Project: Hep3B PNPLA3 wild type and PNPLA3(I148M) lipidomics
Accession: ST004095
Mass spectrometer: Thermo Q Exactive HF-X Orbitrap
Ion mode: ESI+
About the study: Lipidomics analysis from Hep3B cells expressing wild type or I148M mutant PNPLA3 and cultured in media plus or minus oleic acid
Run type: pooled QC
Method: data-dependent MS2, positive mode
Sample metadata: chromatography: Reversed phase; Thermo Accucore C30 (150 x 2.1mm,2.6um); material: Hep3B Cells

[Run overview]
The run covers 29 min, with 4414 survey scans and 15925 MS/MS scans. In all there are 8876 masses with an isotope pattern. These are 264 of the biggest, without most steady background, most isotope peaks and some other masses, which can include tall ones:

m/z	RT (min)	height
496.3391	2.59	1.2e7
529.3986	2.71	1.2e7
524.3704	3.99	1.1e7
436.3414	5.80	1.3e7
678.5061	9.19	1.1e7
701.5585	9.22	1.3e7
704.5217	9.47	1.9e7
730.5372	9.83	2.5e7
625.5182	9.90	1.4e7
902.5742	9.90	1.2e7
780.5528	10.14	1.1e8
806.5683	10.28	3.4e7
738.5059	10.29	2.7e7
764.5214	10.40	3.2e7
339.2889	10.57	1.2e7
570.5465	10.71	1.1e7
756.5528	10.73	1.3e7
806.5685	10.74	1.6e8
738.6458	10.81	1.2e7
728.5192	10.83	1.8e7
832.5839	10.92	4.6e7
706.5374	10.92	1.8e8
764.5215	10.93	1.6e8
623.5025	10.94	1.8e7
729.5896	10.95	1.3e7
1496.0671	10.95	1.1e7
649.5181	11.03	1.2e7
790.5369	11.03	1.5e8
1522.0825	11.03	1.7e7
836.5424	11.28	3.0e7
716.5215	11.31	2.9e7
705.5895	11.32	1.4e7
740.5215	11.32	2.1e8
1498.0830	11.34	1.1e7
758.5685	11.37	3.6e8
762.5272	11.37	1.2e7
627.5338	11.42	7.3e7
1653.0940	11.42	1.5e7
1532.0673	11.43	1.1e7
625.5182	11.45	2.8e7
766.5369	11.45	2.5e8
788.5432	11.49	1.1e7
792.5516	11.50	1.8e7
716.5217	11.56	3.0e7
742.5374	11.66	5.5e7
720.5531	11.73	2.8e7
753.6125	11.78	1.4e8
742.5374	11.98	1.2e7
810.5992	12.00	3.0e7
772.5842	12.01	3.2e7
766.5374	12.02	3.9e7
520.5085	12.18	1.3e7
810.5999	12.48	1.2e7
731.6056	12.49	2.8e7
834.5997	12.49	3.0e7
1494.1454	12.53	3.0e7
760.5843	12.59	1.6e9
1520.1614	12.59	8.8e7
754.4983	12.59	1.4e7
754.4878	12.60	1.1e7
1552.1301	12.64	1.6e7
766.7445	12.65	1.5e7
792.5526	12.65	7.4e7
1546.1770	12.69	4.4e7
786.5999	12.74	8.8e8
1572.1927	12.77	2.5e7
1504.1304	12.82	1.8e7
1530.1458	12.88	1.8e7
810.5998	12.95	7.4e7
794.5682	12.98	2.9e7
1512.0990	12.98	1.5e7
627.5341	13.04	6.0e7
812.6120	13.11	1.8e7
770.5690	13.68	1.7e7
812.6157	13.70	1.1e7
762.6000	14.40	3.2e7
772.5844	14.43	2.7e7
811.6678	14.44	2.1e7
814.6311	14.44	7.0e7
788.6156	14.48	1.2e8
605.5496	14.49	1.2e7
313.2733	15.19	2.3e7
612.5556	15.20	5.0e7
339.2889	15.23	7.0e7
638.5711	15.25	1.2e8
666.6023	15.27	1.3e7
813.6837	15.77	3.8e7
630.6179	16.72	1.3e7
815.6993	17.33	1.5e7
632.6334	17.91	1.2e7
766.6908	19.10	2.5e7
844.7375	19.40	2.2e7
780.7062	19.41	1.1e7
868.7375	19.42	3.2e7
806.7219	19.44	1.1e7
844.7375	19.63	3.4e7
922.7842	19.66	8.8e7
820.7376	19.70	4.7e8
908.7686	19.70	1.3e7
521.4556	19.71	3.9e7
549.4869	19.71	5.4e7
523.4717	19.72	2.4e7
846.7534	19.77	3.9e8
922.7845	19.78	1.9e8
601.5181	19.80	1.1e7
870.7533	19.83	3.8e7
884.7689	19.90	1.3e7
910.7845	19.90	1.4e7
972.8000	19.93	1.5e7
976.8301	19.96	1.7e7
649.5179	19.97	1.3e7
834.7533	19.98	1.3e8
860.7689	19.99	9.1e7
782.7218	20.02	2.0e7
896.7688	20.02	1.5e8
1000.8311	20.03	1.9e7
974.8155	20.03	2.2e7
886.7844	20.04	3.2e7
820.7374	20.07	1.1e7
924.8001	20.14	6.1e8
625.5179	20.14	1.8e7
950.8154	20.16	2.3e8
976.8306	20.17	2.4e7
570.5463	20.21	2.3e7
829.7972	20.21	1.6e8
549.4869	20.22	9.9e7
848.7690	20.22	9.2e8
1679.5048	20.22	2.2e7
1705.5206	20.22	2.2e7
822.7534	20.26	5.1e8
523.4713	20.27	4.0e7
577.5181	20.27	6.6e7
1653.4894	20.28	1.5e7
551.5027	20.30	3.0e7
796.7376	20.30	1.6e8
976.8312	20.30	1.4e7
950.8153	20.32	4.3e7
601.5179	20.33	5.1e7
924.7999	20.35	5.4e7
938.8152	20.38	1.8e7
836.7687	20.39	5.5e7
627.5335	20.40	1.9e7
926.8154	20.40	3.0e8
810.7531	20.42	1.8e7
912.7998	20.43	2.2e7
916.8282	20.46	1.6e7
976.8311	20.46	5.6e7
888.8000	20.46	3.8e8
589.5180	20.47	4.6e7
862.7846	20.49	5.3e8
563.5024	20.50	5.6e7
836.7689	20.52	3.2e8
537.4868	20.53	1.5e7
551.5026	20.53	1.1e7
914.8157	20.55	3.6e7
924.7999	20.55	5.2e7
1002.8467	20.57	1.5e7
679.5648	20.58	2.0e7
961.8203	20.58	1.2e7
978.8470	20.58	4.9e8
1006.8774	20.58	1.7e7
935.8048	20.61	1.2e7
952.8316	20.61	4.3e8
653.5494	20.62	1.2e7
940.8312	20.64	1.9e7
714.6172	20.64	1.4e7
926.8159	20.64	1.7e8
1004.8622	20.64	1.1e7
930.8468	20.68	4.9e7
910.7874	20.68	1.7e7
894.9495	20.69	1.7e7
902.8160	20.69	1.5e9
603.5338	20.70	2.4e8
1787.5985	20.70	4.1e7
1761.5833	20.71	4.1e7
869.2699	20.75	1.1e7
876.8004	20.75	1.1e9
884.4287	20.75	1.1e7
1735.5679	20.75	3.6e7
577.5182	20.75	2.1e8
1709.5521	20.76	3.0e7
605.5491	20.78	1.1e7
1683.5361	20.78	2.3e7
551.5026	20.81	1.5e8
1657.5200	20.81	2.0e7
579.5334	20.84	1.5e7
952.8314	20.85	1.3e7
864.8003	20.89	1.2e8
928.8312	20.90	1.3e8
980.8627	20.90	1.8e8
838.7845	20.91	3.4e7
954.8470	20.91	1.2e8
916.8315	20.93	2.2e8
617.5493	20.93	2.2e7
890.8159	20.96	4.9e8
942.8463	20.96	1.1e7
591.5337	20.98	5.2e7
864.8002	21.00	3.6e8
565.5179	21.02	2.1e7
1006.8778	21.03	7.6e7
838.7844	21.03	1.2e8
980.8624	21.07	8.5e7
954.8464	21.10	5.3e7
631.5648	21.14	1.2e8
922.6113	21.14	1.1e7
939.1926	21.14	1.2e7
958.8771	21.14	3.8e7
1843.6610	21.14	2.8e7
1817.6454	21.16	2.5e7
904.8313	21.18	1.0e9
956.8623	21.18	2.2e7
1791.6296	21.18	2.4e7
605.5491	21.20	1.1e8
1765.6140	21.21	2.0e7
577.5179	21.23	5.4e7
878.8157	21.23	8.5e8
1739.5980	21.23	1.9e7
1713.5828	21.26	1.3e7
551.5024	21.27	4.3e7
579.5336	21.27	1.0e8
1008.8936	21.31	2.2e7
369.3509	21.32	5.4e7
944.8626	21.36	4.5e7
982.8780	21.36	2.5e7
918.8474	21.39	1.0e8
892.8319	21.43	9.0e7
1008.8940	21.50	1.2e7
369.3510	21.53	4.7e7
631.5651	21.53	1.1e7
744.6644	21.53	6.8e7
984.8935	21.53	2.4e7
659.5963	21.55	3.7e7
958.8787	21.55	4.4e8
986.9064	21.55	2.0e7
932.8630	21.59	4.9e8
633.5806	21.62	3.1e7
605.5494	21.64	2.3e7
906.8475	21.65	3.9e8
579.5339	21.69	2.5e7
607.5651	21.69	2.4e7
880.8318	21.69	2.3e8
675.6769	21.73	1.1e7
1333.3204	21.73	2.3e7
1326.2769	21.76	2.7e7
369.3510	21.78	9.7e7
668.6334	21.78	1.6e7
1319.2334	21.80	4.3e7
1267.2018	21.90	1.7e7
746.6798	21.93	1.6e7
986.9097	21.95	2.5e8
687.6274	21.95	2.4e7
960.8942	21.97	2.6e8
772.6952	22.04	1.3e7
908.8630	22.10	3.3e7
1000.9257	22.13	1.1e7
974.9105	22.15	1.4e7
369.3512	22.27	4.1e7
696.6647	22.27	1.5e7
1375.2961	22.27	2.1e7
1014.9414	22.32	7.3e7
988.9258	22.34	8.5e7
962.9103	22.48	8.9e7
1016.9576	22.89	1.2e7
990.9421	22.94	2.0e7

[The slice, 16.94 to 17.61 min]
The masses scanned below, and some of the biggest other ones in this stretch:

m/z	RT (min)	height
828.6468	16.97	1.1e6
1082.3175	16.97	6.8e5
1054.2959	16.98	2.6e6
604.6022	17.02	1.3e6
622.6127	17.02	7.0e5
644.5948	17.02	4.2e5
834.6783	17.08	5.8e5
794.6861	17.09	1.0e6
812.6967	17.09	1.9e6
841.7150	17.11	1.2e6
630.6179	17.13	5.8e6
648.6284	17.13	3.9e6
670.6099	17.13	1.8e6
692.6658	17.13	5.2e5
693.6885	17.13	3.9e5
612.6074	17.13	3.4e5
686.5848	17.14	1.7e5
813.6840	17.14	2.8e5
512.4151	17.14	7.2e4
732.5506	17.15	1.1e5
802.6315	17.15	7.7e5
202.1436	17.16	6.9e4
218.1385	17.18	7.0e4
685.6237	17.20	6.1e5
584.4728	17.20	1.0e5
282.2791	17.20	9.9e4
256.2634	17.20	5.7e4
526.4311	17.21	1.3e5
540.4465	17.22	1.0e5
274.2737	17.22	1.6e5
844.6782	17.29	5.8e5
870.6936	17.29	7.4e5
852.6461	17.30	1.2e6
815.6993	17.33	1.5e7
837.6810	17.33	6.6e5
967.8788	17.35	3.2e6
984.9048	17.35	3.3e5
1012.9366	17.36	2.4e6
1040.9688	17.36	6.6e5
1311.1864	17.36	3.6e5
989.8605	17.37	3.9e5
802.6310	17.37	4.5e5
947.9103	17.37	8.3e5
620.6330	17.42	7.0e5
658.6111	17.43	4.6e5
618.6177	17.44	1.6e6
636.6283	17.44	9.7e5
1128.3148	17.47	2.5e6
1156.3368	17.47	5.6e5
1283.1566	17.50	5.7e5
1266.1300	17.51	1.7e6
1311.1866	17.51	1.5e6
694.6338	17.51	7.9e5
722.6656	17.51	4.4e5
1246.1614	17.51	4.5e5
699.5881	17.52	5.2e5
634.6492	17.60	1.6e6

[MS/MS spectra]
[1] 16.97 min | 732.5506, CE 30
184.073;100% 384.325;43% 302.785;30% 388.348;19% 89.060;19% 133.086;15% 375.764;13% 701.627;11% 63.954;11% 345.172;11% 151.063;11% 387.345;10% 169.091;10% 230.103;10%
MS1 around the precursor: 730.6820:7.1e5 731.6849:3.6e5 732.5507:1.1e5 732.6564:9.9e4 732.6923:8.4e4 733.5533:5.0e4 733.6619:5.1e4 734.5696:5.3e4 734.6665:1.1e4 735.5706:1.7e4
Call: No confident formula. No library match. The spectrum may be mixed.

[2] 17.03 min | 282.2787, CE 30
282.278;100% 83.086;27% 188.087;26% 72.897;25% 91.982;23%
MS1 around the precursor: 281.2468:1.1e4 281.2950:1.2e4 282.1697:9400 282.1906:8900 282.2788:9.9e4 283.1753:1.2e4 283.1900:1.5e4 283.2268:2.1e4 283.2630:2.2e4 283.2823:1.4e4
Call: Ion formula C18H36NO+; adduct and structure open. May be an in-source fragment.

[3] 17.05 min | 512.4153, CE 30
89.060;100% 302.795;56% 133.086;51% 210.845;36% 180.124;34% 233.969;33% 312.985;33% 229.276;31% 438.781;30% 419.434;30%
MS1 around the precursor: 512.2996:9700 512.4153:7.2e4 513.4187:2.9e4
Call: Ion formula probably C26H58NO8+. Much of the strong signal is not assigned to this ion.

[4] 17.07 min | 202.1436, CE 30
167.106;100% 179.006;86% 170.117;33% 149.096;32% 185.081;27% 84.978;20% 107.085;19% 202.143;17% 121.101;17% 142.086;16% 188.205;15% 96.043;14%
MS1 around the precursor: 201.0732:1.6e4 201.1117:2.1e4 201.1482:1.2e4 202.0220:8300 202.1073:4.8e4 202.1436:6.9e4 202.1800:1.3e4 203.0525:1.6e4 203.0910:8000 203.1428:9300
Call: Ion formula C10H20NO3+; adduct and structure open.
Assigned peaks: 202.143: precursor; 170.117: C9H16NO2+ loss of CH4O; 167.106: C10H15O2+ loss of H2O + NH3; 149.096: C10H13O+ loss of 2 H2O + NH3; 121.101: C9H13+; 107.085: C8H11+

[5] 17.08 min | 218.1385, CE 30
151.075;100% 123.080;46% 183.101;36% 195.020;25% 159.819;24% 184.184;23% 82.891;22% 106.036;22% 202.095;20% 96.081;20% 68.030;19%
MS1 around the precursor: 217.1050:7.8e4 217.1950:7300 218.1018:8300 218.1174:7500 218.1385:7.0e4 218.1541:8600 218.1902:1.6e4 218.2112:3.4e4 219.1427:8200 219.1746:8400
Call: Ion formula C10H20NO4+; adduct and structure open.
Assigned peaks: 183.101: C10H15O3+ loss of H2O + NH3; 151.075: C9H11O2+; 123.080: C8H11O+; 96.081: C6H10N+ loss of C4H10O4

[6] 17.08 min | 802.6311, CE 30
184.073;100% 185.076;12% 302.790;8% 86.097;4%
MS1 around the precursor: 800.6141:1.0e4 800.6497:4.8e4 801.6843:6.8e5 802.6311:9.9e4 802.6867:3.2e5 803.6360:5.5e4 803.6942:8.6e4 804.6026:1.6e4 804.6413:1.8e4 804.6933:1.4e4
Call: C45H89NO8P+; most likely C45H88NO8P as [M+H]+. No structure assigned.
Assigned peaks: 184.073: C5H15NO4P+; 86.097: C5H12N+

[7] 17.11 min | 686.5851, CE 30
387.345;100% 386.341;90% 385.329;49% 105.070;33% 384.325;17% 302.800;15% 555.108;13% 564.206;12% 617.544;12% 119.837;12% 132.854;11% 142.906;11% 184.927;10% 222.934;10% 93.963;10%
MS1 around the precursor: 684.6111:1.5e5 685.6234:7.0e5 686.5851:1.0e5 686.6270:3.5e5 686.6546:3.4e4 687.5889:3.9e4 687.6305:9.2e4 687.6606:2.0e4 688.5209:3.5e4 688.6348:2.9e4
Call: Ion formula probably C42H81KNO3+. Another ion of the same compound would help confirm this. The spectrum may be mixed.

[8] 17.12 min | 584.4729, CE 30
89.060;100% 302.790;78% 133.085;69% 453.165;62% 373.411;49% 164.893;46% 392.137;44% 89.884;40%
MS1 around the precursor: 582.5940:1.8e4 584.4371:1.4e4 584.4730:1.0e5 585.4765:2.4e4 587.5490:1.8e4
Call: Ion formula probably C30H66NO9+. This scan alone may not settle the call. Much of the strong signal is not assigned to this ion.

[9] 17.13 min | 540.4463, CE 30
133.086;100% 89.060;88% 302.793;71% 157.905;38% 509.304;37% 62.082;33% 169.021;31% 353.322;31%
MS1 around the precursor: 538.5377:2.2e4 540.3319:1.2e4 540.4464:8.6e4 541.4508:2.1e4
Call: Ion formula probably C28H62NO8+.

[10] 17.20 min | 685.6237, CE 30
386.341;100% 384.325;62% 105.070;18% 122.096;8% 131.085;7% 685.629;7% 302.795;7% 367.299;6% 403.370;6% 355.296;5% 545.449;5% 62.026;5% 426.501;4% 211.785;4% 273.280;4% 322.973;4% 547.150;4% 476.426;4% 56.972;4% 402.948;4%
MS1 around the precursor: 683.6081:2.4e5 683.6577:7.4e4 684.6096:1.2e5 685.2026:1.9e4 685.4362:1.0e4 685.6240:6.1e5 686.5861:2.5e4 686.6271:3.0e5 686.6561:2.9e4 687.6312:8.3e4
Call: Ion formula probably C44H81N2O3+.

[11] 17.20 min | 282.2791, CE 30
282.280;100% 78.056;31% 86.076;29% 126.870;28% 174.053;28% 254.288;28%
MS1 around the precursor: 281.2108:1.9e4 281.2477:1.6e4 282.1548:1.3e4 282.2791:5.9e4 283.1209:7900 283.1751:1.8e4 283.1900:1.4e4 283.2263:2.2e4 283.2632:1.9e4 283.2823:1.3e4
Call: Ion formula C18H36NO+; adduct and structure open. This scan alone may not settle the call.

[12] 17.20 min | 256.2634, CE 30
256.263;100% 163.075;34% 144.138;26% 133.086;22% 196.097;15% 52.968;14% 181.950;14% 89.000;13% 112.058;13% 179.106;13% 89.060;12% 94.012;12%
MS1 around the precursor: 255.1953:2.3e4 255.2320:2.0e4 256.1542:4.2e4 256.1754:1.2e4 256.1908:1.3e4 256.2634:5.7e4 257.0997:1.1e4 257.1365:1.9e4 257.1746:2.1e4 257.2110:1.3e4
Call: Ion formula probably C16H34NO+. This spectrum alone may not be enough to confirm it. Much of the strong signal is not assigned to this ion. The spectrum may be mixed.

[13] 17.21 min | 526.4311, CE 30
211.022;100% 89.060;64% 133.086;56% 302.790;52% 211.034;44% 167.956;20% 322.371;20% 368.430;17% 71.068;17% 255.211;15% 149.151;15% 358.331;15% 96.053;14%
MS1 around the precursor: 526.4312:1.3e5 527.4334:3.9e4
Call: Ion formula C27H60NO8+; adduct and structure open. This scan alone may not settle the call.

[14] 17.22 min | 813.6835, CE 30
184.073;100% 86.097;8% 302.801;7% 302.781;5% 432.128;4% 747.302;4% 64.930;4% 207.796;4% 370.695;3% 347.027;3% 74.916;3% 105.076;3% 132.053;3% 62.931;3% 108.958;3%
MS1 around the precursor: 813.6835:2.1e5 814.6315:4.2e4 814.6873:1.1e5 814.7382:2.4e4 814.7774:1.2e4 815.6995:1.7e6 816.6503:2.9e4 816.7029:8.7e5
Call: sphingomyelin; SM 42:2;O2; C47H93N2O6P; [M+H]+.
Assigned peaks: 184.073: C5H15NO4P+; 86.097: C5H12N+

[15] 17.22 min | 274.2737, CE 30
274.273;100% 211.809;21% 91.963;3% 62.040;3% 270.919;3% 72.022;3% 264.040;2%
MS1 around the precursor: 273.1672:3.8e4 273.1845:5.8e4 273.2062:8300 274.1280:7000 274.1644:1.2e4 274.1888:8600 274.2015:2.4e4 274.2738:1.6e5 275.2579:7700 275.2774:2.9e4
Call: Ion formula probably C16H36NO2+.

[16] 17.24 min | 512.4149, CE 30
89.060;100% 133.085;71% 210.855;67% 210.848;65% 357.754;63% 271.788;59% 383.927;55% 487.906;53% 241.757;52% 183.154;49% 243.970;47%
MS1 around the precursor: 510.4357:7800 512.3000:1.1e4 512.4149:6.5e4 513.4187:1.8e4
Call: Ion formula probably C26H58NO8+. Much of the strong signal is not assigned to this ion.

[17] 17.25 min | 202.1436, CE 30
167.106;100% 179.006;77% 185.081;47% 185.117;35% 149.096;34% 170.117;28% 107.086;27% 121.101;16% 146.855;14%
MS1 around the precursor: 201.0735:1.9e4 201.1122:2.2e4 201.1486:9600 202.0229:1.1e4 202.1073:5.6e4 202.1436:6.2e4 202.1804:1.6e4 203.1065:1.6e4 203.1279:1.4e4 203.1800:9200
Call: Ion formula C10H20NO3+; adduct and structure open.
Assigned peaks: 185.117: C10H17O3+ loss of NH3; 170.117: C9H16NO2+ loss of CH4O; 167.106: C10H15O2+ loss of H2O + NH3; 149.096: C10H13O+ loss of 2 H2O + NH3; 121.101: C9H13+; 107.086: C8H11+

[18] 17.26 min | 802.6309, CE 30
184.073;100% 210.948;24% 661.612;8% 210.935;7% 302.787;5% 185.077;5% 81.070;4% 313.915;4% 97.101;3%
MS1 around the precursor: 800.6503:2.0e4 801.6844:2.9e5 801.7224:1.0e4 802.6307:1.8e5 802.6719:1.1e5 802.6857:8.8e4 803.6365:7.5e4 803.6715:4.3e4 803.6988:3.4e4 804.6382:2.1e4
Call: Ion formula C45H89NO8P+; adduct and structure open. This scan alone may not settle the call. The spectrum may be mixed.
Assigned peaks: 184.073: C5H15NO4P+

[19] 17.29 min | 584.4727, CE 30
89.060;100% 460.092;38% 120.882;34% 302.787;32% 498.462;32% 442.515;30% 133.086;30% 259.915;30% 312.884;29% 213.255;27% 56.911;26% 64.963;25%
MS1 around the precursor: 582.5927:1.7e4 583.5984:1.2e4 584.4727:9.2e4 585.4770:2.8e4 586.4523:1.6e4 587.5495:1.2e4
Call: C30H66NO9+; most likely C30H62O9 as [M+NH4]+. No structure assigned. Much of the strong signal is not assigned to this ion.

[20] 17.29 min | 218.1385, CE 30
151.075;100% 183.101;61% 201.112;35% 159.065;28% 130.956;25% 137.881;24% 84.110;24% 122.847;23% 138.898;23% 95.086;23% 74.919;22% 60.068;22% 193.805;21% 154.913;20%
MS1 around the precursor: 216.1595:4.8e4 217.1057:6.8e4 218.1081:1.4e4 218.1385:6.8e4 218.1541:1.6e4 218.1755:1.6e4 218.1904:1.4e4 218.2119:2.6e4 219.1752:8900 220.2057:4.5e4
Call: Ion formula C10H20NO4+; adduct and structure open.
Assigned peaks: 201.112: C10H17O4+ loss of NH3; 183.101: C10H15O3+ loss of H2O + NH3; 159.065: C7H11O4+ loss of C3H9N; 151.075: C9H11O2+; 95.086: C7H11+ loss of C3H9NO4

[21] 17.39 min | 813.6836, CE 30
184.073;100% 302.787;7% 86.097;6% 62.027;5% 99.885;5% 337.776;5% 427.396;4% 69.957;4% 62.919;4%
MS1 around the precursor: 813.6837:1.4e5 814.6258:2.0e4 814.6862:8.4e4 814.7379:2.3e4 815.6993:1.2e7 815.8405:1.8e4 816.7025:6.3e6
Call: Fragments are those of a sphingomyelin. Mass fits SM 42:2;O2, C47H93N2O6P, as [M+H]+.
Assigned peaks: 184.073: C5H15NO4P+; 86.097: C5H12N+

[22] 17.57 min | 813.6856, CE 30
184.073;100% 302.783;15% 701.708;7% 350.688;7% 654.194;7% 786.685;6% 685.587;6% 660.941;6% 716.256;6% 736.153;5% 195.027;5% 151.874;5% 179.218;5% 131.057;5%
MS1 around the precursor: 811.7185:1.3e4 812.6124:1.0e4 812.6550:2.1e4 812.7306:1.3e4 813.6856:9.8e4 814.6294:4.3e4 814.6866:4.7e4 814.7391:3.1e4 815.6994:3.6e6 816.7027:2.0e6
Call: Fragments are those of a sphingomyelin. Mass fits SM 42:2;O2, C47H93N2O6P, as [M+H]+. Sum composition; the individual chains are not resolved.
Assigned peaks: 184.073: C5H15NO4P+

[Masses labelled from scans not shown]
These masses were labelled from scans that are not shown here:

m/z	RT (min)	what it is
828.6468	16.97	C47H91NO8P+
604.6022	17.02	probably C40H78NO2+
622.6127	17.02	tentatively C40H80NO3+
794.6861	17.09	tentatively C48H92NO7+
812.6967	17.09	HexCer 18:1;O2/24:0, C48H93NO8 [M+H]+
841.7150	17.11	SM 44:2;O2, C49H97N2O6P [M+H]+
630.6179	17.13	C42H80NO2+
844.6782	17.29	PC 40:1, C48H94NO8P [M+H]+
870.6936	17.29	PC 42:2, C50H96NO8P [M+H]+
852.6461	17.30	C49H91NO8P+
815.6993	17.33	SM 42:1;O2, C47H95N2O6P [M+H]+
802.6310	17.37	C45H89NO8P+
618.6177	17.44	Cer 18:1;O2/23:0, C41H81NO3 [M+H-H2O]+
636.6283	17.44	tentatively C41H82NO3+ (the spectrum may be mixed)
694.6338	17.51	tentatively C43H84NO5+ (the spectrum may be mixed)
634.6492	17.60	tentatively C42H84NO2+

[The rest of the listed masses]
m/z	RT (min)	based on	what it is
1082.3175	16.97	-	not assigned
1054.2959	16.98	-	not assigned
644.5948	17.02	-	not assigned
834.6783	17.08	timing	probably [M+Na]+ of the molecule that gives 812.6967 (HexCer 18:1;O2/24:0)
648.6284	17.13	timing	probably [M+H]+ of the molecule that gives 686.5848 (tentatively C42H81NO3)
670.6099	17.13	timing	probably [M+Na]+ of the molecule that gives 686.5848 (tentatively C42H81NO3)
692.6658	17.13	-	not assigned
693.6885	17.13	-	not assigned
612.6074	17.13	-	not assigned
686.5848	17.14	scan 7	tentatively C42H81KNO3+ (the spectrum may be mixed), which with 648.6284 and 670.6099 fits [M+K]+ of C42H81NO3
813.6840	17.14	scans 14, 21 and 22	SM 42:2;O2, C47H93N2O6P [M+H]+
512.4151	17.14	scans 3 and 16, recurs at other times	tentatively C26H58NO8+ (the spectrum may be mixed) (perhaps background, or a peak's tail)
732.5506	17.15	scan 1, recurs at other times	not assigned (perhaps background, or a peak's tail)
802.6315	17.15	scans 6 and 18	probably C45H88NO8P [M+H]+
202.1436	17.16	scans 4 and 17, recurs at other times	C10H20NO3+ (perhaps background, or a peak's tail)
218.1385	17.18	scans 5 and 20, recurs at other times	C10H20NO4+ (perhaps background, or a peak's tail)
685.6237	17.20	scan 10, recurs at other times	tentatively C44H81N2O3+ (perhaps background, or a peak's tail)
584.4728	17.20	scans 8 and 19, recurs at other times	probably C30H62O9 [M+NH4]+ (the spectrum may be mixed) (perhaps background, or a peak's tail)
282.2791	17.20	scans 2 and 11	probably C18H36NO+
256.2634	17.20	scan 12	tentatively C16H34NO+ (the spectrum may be mixed)
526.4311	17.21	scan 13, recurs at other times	probably C27H60NO8+ (perhaps background, or a peak's tail)
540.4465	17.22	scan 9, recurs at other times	tentatively C28H62NO8+ (perhaps background, or a peak's tail)
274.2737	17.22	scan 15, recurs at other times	tentatively C16H36NO2+ (perhaps background, or a peak's tail)
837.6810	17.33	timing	probably [M+Na]+ of the molecule that gives 815.6993 (SM 42:1;O2)
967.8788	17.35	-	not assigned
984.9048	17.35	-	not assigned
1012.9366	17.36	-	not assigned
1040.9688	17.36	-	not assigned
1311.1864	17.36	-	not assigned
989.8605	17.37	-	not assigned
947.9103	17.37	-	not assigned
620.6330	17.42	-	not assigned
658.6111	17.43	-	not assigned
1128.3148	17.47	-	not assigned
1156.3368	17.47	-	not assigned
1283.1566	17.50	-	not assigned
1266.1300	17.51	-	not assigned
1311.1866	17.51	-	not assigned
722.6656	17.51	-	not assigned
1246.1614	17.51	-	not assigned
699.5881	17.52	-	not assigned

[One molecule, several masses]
- At 17.09 min, 2 masses probably come from one molecule, HexCer 18:1;O2/24:0 (C48H93NO8): 812.6967 [M+H]+ and 834.6783 [M+Na]+.
- At 17.14 min, 3 masses probably come from one molecule, C42H81NO3: 686.5848 [M+K]+, 648.6284 [M+H]+ and 670.6099 [M+Na]+.
- At 17.33 min, 2 masses probably come from one molecule, SM 42:1;O2 (C47H95N2O6P): 815.6993 [M+H]+ and 837.6810 [M+Na]+.